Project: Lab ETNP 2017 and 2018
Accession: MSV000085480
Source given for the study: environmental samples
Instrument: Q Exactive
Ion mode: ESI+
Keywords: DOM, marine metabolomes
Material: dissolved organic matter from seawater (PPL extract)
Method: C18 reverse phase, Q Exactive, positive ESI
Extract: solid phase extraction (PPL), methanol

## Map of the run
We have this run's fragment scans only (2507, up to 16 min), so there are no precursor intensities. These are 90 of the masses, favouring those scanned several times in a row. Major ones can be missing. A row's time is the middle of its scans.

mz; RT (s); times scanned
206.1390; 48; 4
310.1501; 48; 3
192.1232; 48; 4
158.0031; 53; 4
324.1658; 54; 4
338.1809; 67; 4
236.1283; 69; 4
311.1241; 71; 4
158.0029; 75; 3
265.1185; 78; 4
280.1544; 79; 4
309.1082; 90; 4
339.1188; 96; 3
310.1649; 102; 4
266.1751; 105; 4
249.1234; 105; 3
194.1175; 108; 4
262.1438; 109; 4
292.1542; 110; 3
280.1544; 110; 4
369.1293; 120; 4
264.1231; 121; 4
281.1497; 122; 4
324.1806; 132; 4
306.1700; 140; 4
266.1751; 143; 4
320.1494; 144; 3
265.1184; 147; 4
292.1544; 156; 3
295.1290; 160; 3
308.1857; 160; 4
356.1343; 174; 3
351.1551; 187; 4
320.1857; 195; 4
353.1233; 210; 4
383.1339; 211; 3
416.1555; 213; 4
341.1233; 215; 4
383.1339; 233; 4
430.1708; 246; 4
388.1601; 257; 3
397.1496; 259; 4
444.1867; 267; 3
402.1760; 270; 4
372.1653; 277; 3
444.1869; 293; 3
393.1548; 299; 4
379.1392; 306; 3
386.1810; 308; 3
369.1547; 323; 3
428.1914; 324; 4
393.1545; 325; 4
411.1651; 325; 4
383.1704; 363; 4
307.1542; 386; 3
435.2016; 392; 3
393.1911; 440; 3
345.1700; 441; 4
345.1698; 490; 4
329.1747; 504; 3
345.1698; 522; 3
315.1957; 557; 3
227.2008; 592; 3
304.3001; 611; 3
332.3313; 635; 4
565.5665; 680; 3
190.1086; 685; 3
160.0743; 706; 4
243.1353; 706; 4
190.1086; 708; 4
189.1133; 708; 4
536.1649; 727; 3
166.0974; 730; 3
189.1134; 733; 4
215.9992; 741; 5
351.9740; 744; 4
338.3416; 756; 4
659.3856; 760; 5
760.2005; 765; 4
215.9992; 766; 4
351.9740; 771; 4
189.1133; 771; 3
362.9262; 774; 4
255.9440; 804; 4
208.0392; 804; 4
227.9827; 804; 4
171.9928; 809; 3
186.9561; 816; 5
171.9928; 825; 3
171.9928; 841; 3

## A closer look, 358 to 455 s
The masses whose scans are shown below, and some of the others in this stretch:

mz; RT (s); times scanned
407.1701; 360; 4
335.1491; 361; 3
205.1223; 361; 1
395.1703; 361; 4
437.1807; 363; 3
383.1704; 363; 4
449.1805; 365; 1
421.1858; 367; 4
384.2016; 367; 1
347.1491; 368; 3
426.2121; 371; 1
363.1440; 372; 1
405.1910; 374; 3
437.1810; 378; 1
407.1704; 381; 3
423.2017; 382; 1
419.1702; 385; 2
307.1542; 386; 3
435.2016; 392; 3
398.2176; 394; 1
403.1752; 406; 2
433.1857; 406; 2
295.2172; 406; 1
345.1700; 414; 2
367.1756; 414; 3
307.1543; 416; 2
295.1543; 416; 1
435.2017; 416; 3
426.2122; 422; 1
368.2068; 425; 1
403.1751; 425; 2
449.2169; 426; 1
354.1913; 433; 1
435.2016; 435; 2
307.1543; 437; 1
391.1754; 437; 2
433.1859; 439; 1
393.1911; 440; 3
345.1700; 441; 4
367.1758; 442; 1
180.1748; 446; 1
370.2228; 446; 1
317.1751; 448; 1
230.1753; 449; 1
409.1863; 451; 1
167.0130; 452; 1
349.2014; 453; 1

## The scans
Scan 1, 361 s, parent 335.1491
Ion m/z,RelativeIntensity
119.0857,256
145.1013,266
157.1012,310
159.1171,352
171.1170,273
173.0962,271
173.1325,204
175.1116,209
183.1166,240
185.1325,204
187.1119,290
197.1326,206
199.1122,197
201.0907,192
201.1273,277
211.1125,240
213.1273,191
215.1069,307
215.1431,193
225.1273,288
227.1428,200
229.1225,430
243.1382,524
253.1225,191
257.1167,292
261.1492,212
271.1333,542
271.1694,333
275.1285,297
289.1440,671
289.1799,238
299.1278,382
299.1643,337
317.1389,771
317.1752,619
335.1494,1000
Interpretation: C18H23O6+; most likely C18H22O6 as [M+H]+. No structure assigned. Estimated probability 0.75.
Assigned peaks: 335.1494 C18H23O6+ (precursor); 317.1389 C18H21O5+ loss of H2O; 299.1278 C18H19O4+ loss of 2 H2O; 289.1440 C17H21O4+ loss of CH2O2; 275.1285 C16H19O4+ loss of C2H4O2; 271.1333 C17H19O3+ loss of CH2O2 + H2O; 261.1492 C16H21O3+ loss of C2H2O3; 257.1167 C16H17O3+ loss of C2H6O3; 253.1225 C17H17O2+; 243.1382 C16H19O2+ loss of C2H4O4; 229.1225 C15H17O2+; 227.1428 C16H19O+; 225.1273 C16H17O+; 215.1431 C15H19O+; 215.1069 C14H15O2+; 213.1273 C15H17O+; 211.1125 C15H15O+; 201.1273 C14H17O+; 201.0907 C13H13O2+; 199.1122 C14H15O+; 197.1326 C15H17+; 187.1119 C13H15O+; 185.1325 C14H17+; 183.1166 C14H15+; 175.1116 C12H15O+; 173.1325 C13H17+; 173.0962 C12H13O+; 171.1170 C13H15+; 159.1171 C12H15+; 157.1012 C12H13+; 145.1013 C11H13+; 119.0857 C9H11+

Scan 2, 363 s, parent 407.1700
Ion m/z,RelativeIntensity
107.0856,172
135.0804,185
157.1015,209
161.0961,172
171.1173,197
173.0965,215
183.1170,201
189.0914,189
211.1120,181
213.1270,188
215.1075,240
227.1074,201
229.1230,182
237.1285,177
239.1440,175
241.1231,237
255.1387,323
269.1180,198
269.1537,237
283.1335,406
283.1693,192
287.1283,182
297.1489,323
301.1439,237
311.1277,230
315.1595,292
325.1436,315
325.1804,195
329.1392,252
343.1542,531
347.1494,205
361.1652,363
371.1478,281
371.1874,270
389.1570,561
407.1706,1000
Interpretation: C21H27O8+; most likely C21H26O8 as [M+H]+. No structure assigned. Estimated probability 0.84.
Assigned peaks: 407.1706 C21H27O8+ (precursor); 371.1478 C21H23O6+ loss of 2 H2O; 361.1652 C20H25O6+ loss of CH2O2; 347.1494 C19H23O6+ loss of C2H4O2; 343.1542 C20H23O5+ loss of CH2O2 + H2O; 329.1392 C19H21O5+ loss of C2H6O3; 325.1436 C20H21O4+; 315.1595 C19H23O4+ loss of C2H4O4; 311.1277 C19H19O4+; 301.1439 C18H21O4+; 297.1489 C19H21O3+; 287.1283 C17H19O4+; 283.1693 C19H23O2+; 283.1335 C18H19O3+; 269.1537 C18H21O2+; 269.1180 C17H17O3+; 255.1387 C17H19O2+; 241.1231 C16H17O2+; 239.1440 C17H19O+; 237.1285 C17H17O+; 229.1230 C15H17O2+; 227.1074 C15H15O2+; 215.1075 C14H15O2+; 213.1270 C15H17O+; 211.1120 C15H15O+; 189.0914 C12H13O2+; 183.1170 C14H15+; 173.0965 C12H13O+; 171.1173 C13H15+; 161.0961 C11H13O+; 157.1015 C12H13+; 135.0804 C9H11O+; 107.0856 C8H11+

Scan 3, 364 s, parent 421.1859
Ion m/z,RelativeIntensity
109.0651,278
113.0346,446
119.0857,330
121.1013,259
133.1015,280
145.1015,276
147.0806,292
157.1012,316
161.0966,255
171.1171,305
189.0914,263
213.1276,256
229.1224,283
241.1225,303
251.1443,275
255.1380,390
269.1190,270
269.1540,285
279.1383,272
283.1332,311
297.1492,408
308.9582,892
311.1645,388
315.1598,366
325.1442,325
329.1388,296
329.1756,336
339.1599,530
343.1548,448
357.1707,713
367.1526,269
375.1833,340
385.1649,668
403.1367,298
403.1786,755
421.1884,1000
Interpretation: C22H29O8+; most likely C22H28O8 as [M+H]+. No structure assigned. Estimated probability 0.87.
Assigned peaks: 421.1884 C22H29O8+ (precursor); 385.1649 C22H25O6+ loss of 2 H2O; 357.1707 C21H25O5+ loss of CH2O2 + H2O; 343.1548 C20H23O5+ loss of C2H6O3; 339.1599 C21H23O4+; 329.1756 C20H25O4+ loss of C2H4O4; 329.1388 C19H21O5+ loss of C3H8O3; 325.1442 C20H21O4+; 315.1598 C19H23O4+; 311.1645 C20H23O3+; 297.1492 C19H21O3+; 283.1332 C18H19O3+; 279.1383 C19H19O2+; 269.1540 C18H21O2+; 255.1380 C17H19O2+; 241.1225 C16H17O2+; 229.1224 C15H17O2+; 213.1276 C15H17O+; 189.0914 C12H13O2+; 171.1171 C13H15+; 161.0966 C11H13O+; 157.1012 C12H13+; 147.0806 C10H11O+; 145.1015 C11H13+; 133.1015 C10H13+; 121.1013 C9H13+; 119.0857 C9H11+; 109.0651 C7H9O+

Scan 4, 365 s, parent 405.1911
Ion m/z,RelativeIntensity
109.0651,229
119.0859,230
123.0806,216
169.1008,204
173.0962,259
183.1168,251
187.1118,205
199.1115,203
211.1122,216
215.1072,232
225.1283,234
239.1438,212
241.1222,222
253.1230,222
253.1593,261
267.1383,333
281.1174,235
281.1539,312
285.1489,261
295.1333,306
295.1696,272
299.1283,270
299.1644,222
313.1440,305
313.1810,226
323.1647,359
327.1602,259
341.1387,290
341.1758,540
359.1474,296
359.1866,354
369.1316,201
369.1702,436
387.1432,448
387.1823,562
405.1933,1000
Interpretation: C22H29O7+; most likely C22H28O7 as [M+H]+. No structure assigned. Estimated probability 0.83.
Assigned peaks: 405.1933 C22H29O7+ (precursor); 369.1702 C22H25O5+ loss of 2 H2O; 359.1866 C21H27O5+ loss of CH2O2; 341.1758 C21H25O4+ loss of CH2O2 + H2O; 341.1387 C20H21O5+; 327.1602 C20H23O4+ loss of C2H6O3; 323.1647 C21H23O3+; 313.1810 C20H25O3+ loss of C2H4O4; 313.1440 C19H21O4+ loss of C3H8O3; 299.1644 C19H23O3+; 299.1283 C18H19O4+; 295.1696 C20H23O2+; 295.1333 C19H19O3+; 285.1489 C18H21O3+; 281.1539 C19H21O2+; 267.1383 C18H19O2+; 253.1593 C18H21O+; 253.1230 C17H17O2+; 241.1222 C16H17O2+; 239.1438 C17H19O+; 225.1283 C16H17O+; 215.1072 C14H15O2+; 211.1122 C15H15O+; 199.1115 C14H15O+; 187.1118 C13H15O+; 183.1168 C14H15+; 173.0962 C12H13O+; 169.1008 C13H13+; 123.0806 C8H11O+; 119.0859 C9H11+; 109.0651 C7H9O+

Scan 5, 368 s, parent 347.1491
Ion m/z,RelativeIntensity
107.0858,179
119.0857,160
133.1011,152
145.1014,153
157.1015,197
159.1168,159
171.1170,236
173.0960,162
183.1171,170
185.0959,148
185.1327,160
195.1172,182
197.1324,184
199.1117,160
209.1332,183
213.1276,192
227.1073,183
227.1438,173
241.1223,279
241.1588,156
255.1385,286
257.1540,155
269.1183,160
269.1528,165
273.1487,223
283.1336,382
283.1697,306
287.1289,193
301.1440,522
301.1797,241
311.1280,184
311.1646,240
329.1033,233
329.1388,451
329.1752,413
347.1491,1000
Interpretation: C19H23O6+; most likely C19H22O6 as [M+H]+. No structure assigned. Estimated probability 0.77.
Possible structures for C19H22O6 [M+H]+ (probability): Gibberellic acid, C=C1CC23CC1(O)CCC2C12C=CC(O)C(C)(C(=O)O1)C2C3C(=O)O 0.17; Ponalactone A, CC(C)C1OC(=O)C=C2C1=CC1OC(=O)C3(C)C(O)C4OC4C2(C)C13 0.06; none of these 0.77
Assigned peaks: 347.1491 C19H23O6+ (precursor); 329.1388 C19H21O5+ loss of H2O; 311.1280 C19H19O4+ loss of 2 H2O; 301.1440 C18H21O4+ loss of CH2O2; 287.1289 C17H19O4+ loss of C2H4O2; 283.1336 C18H19O3+ loss of CH2O2 + H2O; 273.1487 C17H21O3+ loss of C2H2O3; 269.1528 C18H21O2+ loss of CH2O4; 269.1183 C17H17O3+ loss of C2H6O3; 257.1540 C17H21O2+ loss of C2H2O4; 255.1385 C17H19O2+ loss of C2H4O4; 241.1588 C17H21O+; 241.1223 C16H17O2+; 227.1438 C16H19O+; 227.1073 C15H15O2+; 213.1276 C15H17O+; 209.1332 C16H17+; 199.1117 C14H15O+; 197.1324 C15H17+; 195.1172 C15H15+; 185.1327 C14H17+; 185.0959 C13H13O+; 183.1171 C14H15+; 173.0960 C12H13O+; 171.1170 C13H15+; 159.1168 C12H15+; 157.1015 C12H13+; 145.1014 C11H13+; 133.1011 C10H13+; 119.0857 C9H11+; 107.0858 C8H11+

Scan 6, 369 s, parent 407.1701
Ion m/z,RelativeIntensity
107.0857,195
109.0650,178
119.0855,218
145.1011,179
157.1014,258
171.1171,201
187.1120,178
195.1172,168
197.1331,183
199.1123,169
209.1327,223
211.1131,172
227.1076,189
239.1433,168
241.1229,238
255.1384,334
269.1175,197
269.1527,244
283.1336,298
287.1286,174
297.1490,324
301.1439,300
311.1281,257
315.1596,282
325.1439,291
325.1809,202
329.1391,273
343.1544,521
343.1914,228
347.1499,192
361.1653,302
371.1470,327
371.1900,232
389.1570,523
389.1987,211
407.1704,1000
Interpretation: C21H27O8+; most likely C21H26O8 as [M+H]+. No structure assigned. Estimated probability 0.75.
Assigned peaks: 407.1704 C21H27O8+ (precursor); 361.1653 C20H25O6+ loss of CH2O2; 347.1499 C19H23O6+ loss of C2H4O2; 343.1544 C20H23O5+ loss of CH2O2 + H2O; 329.1391 C19H21O5+ loss of C2H6O3; 325.1439 C20H21O4+; 315.1596 C19H23O4+ loss of C2H4O4; 311.1281 C19H19O4+; 301.1439 C18H21O4+; 297.1490 C19H21O3+; 287.1286 C17H19O4+; 283.1336 C18H19O3+; 269.1175 C17H17O3+; 255.1384 C17H19O2+; 241.1229 C16H17O2+; 239.1433 C17H19O+; 227.1076 C15H15O2+; 209.1327 C16H17+; 199.1123 C14H15O+; 197.1331 C15H17+; 195.1172 C15H15+; 187.1120 C13H15O+; 171.1171 C13H15+; 157.1014 C12H13+; 145.1011 C11H13+; 119.0855 C9H11+; 109.0650 C7H9O+; 107.0857 C8H11+

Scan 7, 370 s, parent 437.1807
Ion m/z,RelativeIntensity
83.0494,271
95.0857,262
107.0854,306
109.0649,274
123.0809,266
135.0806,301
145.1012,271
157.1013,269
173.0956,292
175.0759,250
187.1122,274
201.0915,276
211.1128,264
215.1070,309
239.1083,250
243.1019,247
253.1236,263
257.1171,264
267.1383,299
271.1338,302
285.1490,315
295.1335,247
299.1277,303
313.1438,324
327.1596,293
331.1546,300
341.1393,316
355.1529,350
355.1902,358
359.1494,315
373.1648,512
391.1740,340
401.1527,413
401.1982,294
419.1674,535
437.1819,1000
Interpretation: Ion formula C22H29O9+; adduct and structure open. Estimated probability 0.99. Likely class: Prenol lipids.
Assigned peaks: 437.1819 C22H29O9+ (precursor); 391.1740 C21H27O7+ loss of CH2O2; 373.1648 C21H25O6+ loss of CH2O2 + H2O; 359.1494 C20H23O6+ loss of C2H6O3; 355.1529 C21H23O5+; 341.1393 C20H21O5+; 331.1546 C19H23O5+; 327.1596 C20H23O4+; 313.1438 C19H21O4+; 299.1277 C18H19O4+; 295.1335 C19H19O3+; 285.1490 C18H21O3+; 271.1338 C17H19O3+; 267.1383 C18H19O2+; 257.1171 C16H17O3+; 243.1019 C15H15O3+; 215.1070 C14H15O2+; 211.1128 C15H15O+; 201.0915 C13H13O2+; 187.1122 C13H15O+; 175.0759 C11H11O2+; 173.0956 C12H13O+; 157.1013 C12H13+; 145.1012 C11H13+; 135.0806 C9H11O+; 123.0809 C8H11O+; 109.0649 C7H9O+; 107.0854 C8H11+; 95.0857 C7H11+; 83.0494 C5H7O+

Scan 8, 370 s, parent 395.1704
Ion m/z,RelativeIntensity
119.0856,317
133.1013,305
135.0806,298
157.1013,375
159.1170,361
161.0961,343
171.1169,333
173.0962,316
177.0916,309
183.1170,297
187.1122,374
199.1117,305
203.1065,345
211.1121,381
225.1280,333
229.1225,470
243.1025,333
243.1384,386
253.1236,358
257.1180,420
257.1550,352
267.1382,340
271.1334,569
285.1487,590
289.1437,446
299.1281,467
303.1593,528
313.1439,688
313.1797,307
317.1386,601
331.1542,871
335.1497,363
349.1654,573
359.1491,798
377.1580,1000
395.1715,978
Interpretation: C20H27O8+; most likely C20H26O8 as [M+H]+. No structure assigned. Estimated probability 0.88.
Assigned peaks: 395.1715 C20H27O8+ (precursor); 359.1491 C20H23O6+ loss of 2 H2O; 349.1654 C19H25O6+ loss of CH2O2; 335.1497 C18H23O6+ loss of C2H4O2; 331.1542 C19H23O5+ loss of CH2O2 + H2O; 317.1386 C18H21O5+ loss of C2H6O3; 313.1439 C19H21O4+; 303.1593 C18H23O4+ loss of C2H4O4; 299.1281 C18H19O4+; 289.1437 C17H21O4+; 285.1487 C18H21O3+; 271.1334 C17H19O3+; 267.1382 C18H19O2+; 257.1180 C16H17O3+; 243.1384 C16H19O2+; 243.1025 C15H15O3+; 229.1225 C15H17O2+; 225.1280 C16H17O+; 211.1121 C15H15O+; 203.1065 C13H15O2+; 199.1117 C14H15O+; 187.1122 C13H15O+; 183.1170 C14H15+; 177.0916 C11H13O2+; 173.0962 C12H13O+; 171.1169 C13H15+; 161.0961 C11H13O+; 159.1170 C12H15+; 157.1013 C12H13+; 135.0806 C9H11O+; 133.1013 C10H13+; 119.0856 C9H11+

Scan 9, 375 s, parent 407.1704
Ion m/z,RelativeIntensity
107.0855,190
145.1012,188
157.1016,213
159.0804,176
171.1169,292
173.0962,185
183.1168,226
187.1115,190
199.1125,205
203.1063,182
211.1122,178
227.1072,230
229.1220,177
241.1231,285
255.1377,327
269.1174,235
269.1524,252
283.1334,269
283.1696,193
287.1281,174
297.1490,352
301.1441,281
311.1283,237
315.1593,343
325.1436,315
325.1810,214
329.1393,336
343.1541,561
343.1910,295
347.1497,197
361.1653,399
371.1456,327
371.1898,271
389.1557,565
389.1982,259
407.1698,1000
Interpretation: C21H27O8+; most likely C21H26O8 as [M+H]+. No structure assigned. Estimated probability 0.85.
Assigned peaks: 407.1698 C21H27O8+ (precursor); 361.1653 C20H25O6+ loss of CH2O2; 347.1497 C19H23O6+ loss of C2H4O2; 343.1541 C20H23O5+ loss of CH2O2 + H2O; 329.1393 C19H21O5+ loss of C2H6O3; 325.1436 C20H21O4+; 315.1593 C19H23O4+ loss of C2H4O4; 311.1283 C19H19O4+; 301.1441 C18H21O4+; 297.1490 C19H21O3+; 287.1281 C17H19O4+; 283.1696 C19H23O2+; 283.1334 C18H19O3+; 269.1174 C17H17O3+; 255.1377 C17H19O2+; 241.1231 C16H17O2+; 229.1220 C15H17O2+; 227.1072 C15H15O2+; 211.1122 C15H15O+; 203.1063 C13H15O2+; 199.1125 C14H15O+; 187.1115 C13H15O+; 183.1168 C14H15+; 173.0962 C12H13O+; 171.1169 C13H15+; 159.0804 C11H11O+; 157.1016 C12H13+; 145.1012 C11H13+; 107.0855 C8H11+

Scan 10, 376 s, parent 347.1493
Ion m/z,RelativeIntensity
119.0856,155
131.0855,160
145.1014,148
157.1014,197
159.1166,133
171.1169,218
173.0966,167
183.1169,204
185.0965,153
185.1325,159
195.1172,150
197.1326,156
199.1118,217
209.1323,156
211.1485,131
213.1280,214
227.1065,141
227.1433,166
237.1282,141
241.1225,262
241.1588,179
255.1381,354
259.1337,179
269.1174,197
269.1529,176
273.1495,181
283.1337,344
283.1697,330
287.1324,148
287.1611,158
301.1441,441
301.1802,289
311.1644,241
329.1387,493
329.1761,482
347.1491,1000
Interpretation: C19H23O6+; most likely C19H22O6 as [M+H]+. No structure assigned. Estimated probability 0.78.
Possible structures for C19H22O6 [M+H]+ (probability): Gibberellic acid, C=C1CC23CC1(O)CCC2C12C=CC(O)C(C)(C(=O)O1)C2C3C(=O)O 0.09; Ponalactone A, CC(C)C1OC(=O)C=C2C1=CC1OC(=O)C3(C)C(O)C4OC4C2(C)C13 0.06; none of these 0.85
Assigned peaks: 347.1491 C19H23O6+ (precursor); 329.1387 C19H21O5+ loss of H2O; 301.1441 C18H21O4+ loss of CH2O2; 283.1337 C18H19O3+ loss of CH2O2 + H2O; 273.1495 C17H21O3+ loss of C2H2O3; 269.1529 C18H21O2+ loss of CH2O4; 269.1174 C17H17O3+ loss of C2H6O3; 259.1337 C16H19O3+ loss of C3H4O3; 255.1381 C17H19O2+ loss of C2H4O4; 241.1588 C17H21O+; 241.1225 C16H17O2+; 237.1282 C17H17O+; 227.1433 C16H19O+; 227.1065 C15H15O2+; 213.1280 C15H17O+; 211.1485 C16H19+; 209.1323 C16H17+; 199.1118 C14H15O+; 197.1326 C15H17+; 195.1172 C15H15+; 185.1325 C14H17+; 185.0965 C13H13O+; 183.1169 C14H15+; 173.0966 C12H13O+; 171.1169 C13H15+; 159.1166 C12H15+; 157.1014 C12H13+; 145.1014 C11H13+; 131.0855 C10H11+; 119.0856 C9H11+

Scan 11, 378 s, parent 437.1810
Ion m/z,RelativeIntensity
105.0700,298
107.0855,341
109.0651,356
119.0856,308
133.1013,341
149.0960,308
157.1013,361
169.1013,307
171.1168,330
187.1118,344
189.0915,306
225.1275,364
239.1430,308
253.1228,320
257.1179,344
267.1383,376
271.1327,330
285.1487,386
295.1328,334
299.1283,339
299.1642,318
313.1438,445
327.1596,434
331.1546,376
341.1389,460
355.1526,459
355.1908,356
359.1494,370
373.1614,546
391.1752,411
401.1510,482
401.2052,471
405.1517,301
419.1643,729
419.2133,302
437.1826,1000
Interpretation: C22H29O9+; most likely C22H28O9 as [M+H]+. No structure assigned. Estimated probability 0.87. Likely class: Prenol lipids.
Assigned peaks: 437.1826 C22H29O9+ (precursor); 391.1752 C21H27O7+ loss of CH2O2; 359.1494 C20H23O6+ loss of C2H6O3; 341.1389 C20H21O5+; 331.1546 C19H23O5+; 327.1596 C20H23O4+; 313.1438 C19H21O4+; 299.1642 C19H23O3+; 299.1283 C18H19O4+; 295.1328 C19H19O3+; 285.1487 C18H21O3+; 271.1327 C17H19O3+; 267.1383 C18H19O2+; 257.1179 C16H17O3+; 253.1228 C17H17O2+; 239.1430 C17H19O+; 225.1275 C16H17O+; 189.0915 C12H13O2+; 187.1118 C13H15O+; 171.1168 C13H15+; 169.1013 C13H13+; 157.1013 C12H13+; 149.0960 C10H13O+; 133.1013 C10H13+; 119.0856 C9H11+; 109.0651 C7H9O+; 107.0855 C8H11+; 105.0700 C8H9+

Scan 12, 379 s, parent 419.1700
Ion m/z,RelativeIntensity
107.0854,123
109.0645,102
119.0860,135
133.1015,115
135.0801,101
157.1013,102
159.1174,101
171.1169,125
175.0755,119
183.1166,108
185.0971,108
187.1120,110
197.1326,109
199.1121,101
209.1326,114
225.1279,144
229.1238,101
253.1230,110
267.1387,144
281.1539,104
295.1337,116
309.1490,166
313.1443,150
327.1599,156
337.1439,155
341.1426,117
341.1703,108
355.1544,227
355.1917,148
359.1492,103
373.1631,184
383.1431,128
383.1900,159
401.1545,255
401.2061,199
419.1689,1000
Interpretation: Ion formula C22H27O8+; adduct and structure open. Estimated probability 0.93.
Assigned peaks: 419.1689 C22H27O8+ (precursor); 359.1492 C20H23O6+ loss of C2H4O2; 355.1544 C21H23O5+ loss of CH2O2 + H2O; 337.1439 C21H21O4+; 327.1599 C20H23O4+ loss of C2H4O4; 313.1443 C19H21O4+; 309.1490 C20H21O3+; 295.1337 C19H19O3+; 281.1539 C19H21O2+; 267.1387 C18H19O2+; 253.1230 C17H17O2+; 225.1279 C16H17O+; 209.1326 C16H17+; 199.1121 C14H15O+; 197.1326 C15H17+; 187.1120 C13H15O+; 185.0971 C13H13O+; 183.1166 C14H15+; 175.0755 C11H11O2+; 171.1169 C13H15+; 159.1174 C12H15+; 157.1013 C12H13+; 135.0801 C9H11O+; 133.1015 C10H13+; 119.0860 C9H11+; 109.0645 C7H9O+; 107.0854 C8H11+

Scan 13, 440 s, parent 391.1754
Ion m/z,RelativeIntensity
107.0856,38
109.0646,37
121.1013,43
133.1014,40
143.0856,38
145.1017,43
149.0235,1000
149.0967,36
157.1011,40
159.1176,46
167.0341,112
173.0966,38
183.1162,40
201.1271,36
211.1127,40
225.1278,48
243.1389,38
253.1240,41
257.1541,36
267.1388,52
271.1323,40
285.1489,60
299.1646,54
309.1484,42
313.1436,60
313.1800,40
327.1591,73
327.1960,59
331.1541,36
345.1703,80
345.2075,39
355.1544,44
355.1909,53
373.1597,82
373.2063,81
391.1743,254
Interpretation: C21H27O7+; most likely C21H26O7 as [M+H]+. No structure assigned. Estimated probability 0.81.
Assigned peaks: 391.1743 C21H27O7+ (precursor); 355.1544 C21H23O5+ loss of 2 H2O; 345.1703 C20H25O5+ loss of CH2O2; 327.1591 C20H23O4+ loss of CH2O2 + H2O; 313.1436 C19H21O4+ loss of C2H6O3; 309.1484 C20H21O3+; 299.1646 C19H23O3+ loss of C2H4O4; 285.1489 C18H21O3+; 267.1388 C18H19O2+; 225.1278 C16H17O+; 167.0341 C8H7O4+; 159.1176 C12H15+; 157.1011 C12H13+; 149.0235 C8H5O3+; 145.1017 C11H13+; 121.1013 C9H13+

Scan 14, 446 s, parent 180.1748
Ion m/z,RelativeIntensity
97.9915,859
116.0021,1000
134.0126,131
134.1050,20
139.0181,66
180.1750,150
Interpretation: Ion formula C12H22N+; adduct and structure open. This scan alone may not settle the call. Much of the strong signal is not assigned to this ion.

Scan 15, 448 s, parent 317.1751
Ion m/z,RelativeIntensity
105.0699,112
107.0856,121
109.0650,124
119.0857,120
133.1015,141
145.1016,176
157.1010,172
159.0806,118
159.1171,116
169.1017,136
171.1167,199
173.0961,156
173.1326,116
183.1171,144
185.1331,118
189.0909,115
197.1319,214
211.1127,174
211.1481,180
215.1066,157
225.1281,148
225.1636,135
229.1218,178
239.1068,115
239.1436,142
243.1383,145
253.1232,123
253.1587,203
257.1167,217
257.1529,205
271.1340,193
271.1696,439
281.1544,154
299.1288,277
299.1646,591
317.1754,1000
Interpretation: C19H25O4+; most likely C19H24O4 as [M+H]+. No structure assigned. Estimated probability 0.74.
Assigned peaks: 317.1754 C19H25O4+ (precursor); 299.1646 C19H23O3+ loss of H2O; 281.1544 C19H21O2+ loss of 2 H2O; 271.1696 C18H23O2+ loss of CH2O2; 271.1340 C17H19O3+ loss of C2H6O; 257.1529 C17H21O2+ loss of C2H4O2; 257.1167 C16H17O3+ loss of C3H8O; 253.1587 C18H21O+ loss of CH2O2 + H2O; 253.1232 C17H17O2+; 243.1383 C16H19O2+ loss of C3H6O2; 239.1436 C17H19O+ loss of C2H6O3; 239.1068 C16H15O2+; 229.1218 C15H17O2+ loss of C4H8O2; 225.1636 C17H21+ loss of C2H4O4; 225.1281 C16H17O+ loss of C3H8O3; 215.1066 C14H15O2+; 211.1481 C16H19+; 211.1127 C15H15O+; 197.1319 C15H17+; 189.0909 C12H13O2+; 185.1331 C14H17+; 183.1171 C14H15+; 173.1326 C13H17+; 173.0961 C12H13O+; 171.1167 C13H15+; 169.1017 C13H13+; 159.1171 C12H15+; 159.0806 C11H11O+; 157.1010 C12H13+; 145.1016 C11H13+; 133.1015 C10H13+; 119.0857 C9H11+; 109.0650 C7H9O+; 107.0856 C8H11+; 105.0699 C8H9+

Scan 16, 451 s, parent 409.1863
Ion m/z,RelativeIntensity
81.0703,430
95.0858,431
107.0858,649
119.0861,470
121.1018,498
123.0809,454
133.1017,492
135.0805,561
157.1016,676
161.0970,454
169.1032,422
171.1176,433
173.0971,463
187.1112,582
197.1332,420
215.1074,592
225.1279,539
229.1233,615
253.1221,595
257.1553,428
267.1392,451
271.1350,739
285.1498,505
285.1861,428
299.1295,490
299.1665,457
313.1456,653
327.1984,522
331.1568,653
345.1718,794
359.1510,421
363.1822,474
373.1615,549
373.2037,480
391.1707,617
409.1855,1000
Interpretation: Likely calcium adduct ion: CaC17H36NO5Cl+. Estimated probability 0.63.

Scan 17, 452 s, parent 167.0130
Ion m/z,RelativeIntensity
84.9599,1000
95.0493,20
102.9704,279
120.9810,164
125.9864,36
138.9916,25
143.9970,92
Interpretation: Reads as inorganic or metal-containing ion. Estimated probability 0.80.

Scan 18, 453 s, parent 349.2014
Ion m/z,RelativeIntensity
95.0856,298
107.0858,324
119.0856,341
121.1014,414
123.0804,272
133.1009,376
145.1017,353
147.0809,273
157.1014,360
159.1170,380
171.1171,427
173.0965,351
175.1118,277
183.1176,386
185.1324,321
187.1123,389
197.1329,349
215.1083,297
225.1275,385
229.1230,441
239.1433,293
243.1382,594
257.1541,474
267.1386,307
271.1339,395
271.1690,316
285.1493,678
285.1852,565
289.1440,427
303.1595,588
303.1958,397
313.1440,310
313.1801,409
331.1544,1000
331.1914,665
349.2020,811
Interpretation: C20H29O5+; most likely C20H28O5 as [M+H]+. No structure assigned. Estimated probability 0.87.
Assigned peaks: 349.2020 C20H29O5+ (precursor); 331.1914 C20H27O4+ loss of H2O; 313.1801 C20H25O3+ loss of 2 H2O; 303.1958 C19H27O3+ loss of CH2O2; 303.1595 C18H23O4+ loss of C2H6O; 289.1440 C17H21O4+ loss of C3H8O; 285.1852 C19H25O2+ loss of CH2O2 + H2O; 285.1493 C18H21O3+; 271.1690 C18H23O2+ loss of C2H6O3; 271.1339 C17H19O3+; 267.1386 C18H19O2+; 257.1541 C17H21O2+ loss of C3H8O3; 243.1382 C16H19O2+; 239.1433 C17H19O+; 229.1230 C15H17O2+; 197.1329 C15H17+; 187.1123 C13H15O+; 185.1324 C14H17+; 183.1176 C14H15+; 175.1118 C12H15O+; 173.0965 C12H13O+; 171.1171 C13H15+; 159.1170 C12H15+; 157.1014 C12H13+; 147.0809 C10H11O+; 145.1017 C11H13+; 133.1009 C10H13+; 123.0804 C8H11O+; 121.1014 C9H13+; 119.0856 C9H11+; 107.0858 C8H11+; 95.0856 C7H11+

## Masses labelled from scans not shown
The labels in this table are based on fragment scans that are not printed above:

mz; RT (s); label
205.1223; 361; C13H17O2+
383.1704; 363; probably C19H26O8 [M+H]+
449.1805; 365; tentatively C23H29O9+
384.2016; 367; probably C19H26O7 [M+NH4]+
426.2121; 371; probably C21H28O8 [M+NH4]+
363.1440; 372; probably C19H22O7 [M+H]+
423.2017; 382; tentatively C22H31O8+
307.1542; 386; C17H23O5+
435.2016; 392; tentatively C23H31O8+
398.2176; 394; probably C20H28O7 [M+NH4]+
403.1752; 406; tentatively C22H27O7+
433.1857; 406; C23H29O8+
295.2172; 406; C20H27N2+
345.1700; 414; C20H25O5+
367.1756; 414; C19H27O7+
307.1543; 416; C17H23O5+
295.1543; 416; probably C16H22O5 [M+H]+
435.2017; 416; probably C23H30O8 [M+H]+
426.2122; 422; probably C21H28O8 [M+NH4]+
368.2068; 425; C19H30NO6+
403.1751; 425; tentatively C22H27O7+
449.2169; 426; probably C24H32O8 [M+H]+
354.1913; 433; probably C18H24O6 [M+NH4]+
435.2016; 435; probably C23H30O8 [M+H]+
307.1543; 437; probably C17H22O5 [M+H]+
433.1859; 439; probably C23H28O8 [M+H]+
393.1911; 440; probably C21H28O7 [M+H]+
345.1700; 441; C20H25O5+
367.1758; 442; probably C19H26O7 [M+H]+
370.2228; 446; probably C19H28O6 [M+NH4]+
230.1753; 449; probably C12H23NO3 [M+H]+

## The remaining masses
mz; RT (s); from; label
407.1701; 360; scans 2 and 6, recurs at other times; probably C21H26O8 [M+H]+ (perhaps background, or a peak's tail)
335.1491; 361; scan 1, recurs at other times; probably C18H22O6 [M+H]+ (perhaps background, or a peak's tail)
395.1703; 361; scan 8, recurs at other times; probably C20H26O8 [M+H]+ (perhaps background, or a peak's tail)
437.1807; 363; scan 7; C22H29O9+
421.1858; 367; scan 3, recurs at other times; probably C22H28O8 [M+H]+ (perhaps background, or a peak's tail)
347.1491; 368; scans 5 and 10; probably C19H22O6 [M+H]+
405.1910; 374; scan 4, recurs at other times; probably C22H28O7 [M+H]+ (perhaps background, or a peak's tail)
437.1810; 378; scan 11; probably C22H28O9 [M+H]+
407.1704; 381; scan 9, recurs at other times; probably C21H26O8 [M+H]+ (perhaps background, or a peak's tail)
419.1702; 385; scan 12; C22H27O8+
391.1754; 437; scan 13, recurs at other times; probably C21H26O7 [M+H]+ (perhaps background, or a peak's tail)
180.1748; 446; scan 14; probably C12H22N+ (the spectrum may be mixed)
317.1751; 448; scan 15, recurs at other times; probably C19H24O4 [M+H]+ (perhaps background, or a peak's tail)
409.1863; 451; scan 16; probably a calcium adduct ion
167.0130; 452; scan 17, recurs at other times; probably an inorganic or metal-containing ion (perhaps background, or a peak's tail)
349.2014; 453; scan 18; probably C20H28O5 [M+H]+